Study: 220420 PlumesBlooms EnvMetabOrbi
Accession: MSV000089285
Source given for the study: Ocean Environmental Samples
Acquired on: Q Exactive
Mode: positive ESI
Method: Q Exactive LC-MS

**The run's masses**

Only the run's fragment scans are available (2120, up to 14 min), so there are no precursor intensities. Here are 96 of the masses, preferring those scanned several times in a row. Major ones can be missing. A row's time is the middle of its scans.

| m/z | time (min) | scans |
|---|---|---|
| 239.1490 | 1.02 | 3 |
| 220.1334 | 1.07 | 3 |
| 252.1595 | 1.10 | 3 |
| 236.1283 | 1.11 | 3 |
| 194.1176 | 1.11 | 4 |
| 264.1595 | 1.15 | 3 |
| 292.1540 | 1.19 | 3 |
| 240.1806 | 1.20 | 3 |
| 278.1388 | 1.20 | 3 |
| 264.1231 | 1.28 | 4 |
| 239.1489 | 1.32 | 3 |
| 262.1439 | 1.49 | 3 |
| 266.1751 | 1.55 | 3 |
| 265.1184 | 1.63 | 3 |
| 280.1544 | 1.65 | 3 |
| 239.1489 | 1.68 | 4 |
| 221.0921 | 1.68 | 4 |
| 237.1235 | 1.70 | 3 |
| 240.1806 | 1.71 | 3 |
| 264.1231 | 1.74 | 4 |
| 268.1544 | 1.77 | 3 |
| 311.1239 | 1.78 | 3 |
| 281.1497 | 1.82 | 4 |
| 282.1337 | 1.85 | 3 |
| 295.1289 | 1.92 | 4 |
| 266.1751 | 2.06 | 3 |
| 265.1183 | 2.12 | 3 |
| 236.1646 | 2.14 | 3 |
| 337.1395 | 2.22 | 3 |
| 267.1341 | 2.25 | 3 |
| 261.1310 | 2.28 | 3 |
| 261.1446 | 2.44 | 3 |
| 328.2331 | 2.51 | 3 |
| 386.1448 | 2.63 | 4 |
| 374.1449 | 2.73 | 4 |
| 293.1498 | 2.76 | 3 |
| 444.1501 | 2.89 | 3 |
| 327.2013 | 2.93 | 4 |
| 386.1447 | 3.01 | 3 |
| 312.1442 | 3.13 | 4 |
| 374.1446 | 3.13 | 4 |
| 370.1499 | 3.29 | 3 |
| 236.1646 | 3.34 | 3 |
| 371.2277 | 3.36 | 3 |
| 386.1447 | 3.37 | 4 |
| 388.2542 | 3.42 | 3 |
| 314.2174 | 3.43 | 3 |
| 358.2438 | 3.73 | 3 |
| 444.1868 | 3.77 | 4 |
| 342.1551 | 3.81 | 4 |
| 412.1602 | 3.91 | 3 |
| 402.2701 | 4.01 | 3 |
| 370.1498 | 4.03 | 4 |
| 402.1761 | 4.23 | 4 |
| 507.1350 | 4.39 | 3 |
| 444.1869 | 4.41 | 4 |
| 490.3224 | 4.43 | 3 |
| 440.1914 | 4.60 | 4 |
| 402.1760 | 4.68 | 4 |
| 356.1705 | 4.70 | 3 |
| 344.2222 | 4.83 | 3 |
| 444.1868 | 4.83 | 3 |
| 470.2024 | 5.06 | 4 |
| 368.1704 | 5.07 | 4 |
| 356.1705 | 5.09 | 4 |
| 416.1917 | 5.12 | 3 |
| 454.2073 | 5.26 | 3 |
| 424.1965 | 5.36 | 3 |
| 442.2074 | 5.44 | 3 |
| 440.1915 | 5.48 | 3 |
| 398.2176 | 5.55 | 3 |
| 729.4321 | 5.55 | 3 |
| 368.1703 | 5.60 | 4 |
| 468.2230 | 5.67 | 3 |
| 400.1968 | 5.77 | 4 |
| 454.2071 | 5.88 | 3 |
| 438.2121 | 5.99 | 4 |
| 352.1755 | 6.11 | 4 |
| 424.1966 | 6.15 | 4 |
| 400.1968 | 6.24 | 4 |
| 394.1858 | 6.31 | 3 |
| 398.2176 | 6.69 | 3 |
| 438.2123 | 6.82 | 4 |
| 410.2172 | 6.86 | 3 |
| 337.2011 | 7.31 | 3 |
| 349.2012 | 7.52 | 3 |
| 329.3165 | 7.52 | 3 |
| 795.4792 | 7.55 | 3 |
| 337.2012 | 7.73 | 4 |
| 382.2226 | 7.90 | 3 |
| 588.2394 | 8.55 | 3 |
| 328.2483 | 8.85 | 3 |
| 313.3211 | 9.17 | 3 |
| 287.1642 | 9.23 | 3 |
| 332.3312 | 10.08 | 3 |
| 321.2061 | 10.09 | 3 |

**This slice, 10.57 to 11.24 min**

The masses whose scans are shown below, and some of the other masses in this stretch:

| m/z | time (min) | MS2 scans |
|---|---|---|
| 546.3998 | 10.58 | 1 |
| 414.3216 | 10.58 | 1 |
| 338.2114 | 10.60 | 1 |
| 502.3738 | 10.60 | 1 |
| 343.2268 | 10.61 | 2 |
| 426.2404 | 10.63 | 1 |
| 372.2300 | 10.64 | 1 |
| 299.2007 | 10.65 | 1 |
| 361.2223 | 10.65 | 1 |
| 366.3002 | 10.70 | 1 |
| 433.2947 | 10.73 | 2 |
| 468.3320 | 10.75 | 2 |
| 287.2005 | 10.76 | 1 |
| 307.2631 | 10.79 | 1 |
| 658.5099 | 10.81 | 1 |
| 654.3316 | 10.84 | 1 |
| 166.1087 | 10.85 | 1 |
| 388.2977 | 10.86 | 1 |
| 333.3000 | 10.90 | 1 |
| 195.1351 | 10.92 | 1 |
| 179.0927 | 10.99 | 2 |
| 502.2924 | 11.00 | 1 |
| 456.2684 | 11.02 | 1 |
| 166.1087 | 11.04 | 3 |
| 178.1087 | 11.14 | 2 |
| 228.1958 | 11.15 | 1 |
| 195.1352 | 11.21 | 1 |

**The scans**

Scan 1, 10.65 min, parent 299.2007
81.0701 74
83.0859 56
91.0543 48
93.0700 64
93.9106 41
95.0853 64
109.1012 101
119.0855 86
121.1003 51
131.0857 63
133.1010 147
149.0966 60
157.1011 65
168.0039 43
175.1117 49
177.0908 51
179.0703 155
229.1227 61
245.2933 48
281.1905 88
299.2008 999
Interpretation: Mass differences fit H2O to 281.1905. Composition C20H27O2+; not identified further.
Chance of each structure:
CC(C=CC1=C(C)CC=CC1(C)C)=CC=CC(C)=CC(=O)O as [M+H]+, p=14%
hydroxyretinoate, CC(C=CC1=C(C)C(O)CCC1(C)C)=CC=CC(C)=CC(=O)O as [M+H-H2O]+, p=4%
5,6-epoxyretinoate, CC(C=CC12OC1(C)CCCC2(C)C)=CC=CC(C)=CC(=O)O as [M+H-H2O]+, p=4%
other, p=78%

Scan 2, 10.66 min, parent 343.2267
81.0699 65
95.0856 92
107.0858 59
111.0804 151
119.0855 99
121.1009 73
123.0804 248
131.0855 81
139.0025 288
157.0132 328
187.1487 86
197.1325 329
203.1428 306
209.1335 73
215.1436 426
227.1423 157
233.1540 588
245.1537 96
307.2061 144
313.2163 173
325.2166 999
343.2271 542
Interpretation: Composition C22H31O3+; not identified further.

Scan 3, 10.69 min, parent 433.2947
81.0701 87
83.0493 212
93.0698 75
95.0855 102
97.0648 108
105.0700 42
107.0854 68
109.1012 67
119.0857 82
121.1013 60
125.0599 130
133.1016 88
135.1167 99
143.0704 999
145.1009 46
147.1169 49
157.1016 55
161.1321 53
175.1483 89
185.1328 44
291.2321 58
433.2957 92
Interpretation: Composition C26H41O5+; not identified further.

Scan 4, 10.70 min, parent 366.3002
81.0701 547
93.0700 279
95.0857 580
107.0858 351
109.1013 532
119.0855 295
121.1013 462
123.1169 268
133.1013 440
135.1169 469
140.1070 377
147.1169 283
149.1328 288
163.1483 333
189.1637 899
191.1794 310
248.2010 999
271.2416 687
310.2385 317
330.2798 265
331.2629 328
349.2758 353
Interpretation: C22H40NO3+; most likely C22H39NO3 as [M+H]+. No structure assigned.

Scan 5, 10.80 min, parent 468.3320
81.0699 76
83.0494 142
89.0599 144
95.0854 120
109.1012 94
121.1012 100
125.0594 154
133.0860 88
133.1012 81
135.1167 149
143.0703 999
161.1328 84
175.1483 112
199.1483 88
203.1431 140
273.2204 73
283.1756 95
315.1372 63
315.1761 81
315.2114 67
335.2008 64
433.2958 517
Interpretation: C26H46NO6+; most likely C26H42O6 as [M+NH4]+. No structure assigned.

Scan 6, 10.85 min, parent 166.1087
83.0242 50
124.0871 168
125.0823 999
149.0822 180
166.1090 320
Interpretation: Composition C7H12N5+; not identified further.

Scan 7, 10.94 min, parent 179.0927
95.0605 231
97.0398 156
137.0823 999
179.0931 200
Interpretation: Composition C8H11N4O+; not identified further.

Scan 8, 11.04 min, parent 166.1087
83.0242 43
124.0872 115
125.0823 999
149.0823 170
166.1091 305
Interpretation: Composition C7H12N5+; not identified further.

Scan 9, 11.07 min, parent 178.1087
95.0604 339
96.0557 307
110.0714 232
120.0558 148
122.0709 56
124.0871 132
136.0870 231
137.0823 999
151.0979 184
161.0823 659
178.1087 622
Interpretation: Composition C8H12N5+; not identified further.

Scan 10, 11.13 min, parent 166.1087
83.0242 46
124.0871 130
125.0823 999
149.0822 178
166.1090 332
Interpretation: Composition C7H12N5+; not identified further.

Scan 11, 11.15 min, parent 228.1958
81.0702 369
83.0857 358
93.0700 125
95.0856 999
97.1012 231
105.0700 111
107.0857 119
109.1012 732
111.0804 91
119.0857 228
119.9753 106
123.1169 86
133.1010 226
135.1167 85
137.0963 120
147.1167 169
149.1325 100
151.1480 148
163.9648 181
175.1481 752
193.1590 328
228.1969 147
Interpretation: Composition C13H26NO2+; not identified further.

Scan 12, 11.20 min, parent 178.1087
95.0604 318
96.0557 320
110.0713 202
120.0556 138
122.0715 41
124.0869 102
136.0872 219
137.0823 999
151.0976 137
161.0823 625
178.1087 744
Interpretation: Composition C8H12N5+; not identified further.

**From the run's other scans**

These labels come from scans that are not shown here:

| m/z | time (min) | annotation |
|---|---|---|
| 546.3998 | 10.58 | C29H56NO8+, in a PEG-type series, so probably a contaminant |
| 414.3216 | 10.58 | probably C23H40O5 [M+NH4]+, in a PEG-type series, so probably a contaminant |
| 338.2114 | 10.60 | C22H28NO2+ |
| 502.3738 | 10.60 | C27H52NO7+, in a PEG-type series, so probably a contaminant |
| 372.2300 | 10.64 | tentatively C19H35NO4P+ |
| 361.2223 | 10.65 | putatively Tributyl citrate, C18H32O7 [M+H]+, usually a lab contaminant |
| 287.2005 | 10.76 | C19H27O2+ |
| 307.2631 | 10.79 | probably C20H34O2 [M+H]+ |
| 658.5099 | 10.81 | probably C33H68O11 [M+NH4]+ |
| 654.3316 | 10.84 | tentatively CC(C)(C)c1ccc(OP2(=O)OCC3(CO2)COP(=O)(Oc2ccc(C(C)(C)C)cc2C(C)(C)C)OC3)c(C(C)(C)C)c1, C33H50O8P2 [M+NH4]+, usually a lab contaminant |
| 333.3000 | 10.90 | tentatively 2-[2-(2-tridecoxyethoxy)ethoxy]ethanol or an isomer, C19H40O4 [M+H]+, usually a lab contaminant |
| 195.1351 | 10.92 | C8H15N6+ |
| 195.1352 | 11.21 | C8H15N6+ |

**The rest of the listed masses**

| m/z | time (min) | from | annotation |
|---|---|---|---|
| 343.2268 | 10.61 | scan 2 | C22H31O3+ |
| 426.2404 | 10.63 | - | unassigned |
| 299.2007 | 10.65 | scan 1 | C20H27O2+ |
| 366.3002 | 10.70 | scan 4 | probably C22H39NO3 [M+H]+ |
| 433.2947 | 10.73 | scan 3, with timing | probably [M+H-H2O]+ of the molecule that gives 468.3320 (C26H42O6) |
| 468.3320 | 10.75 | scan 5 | probably C26H42O6 [M+NH4]+ |
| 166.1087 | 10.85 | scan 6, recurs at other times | C7H12N5+ (perhaps background, or a peak's tail) |
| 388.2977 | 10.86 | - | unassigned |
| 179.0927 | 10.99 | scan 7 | C8H11N4O+ |
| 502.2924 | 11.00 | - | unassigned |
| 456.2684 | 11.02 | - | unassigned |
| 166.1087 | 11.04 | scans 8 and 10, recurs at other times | C7H12N5+ (perhaps background, or a peak's tail) |
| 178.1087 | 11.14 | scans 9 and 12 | C8H12N5+ |
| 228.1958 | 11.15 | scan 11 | C13H26NO2+ |

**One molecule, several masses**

- At 10.75 min, 2 masses probably come from one molecule, C26H42O6: 468.3320 [M+NH4]+ and 433.2947 [M+H-H2O]+.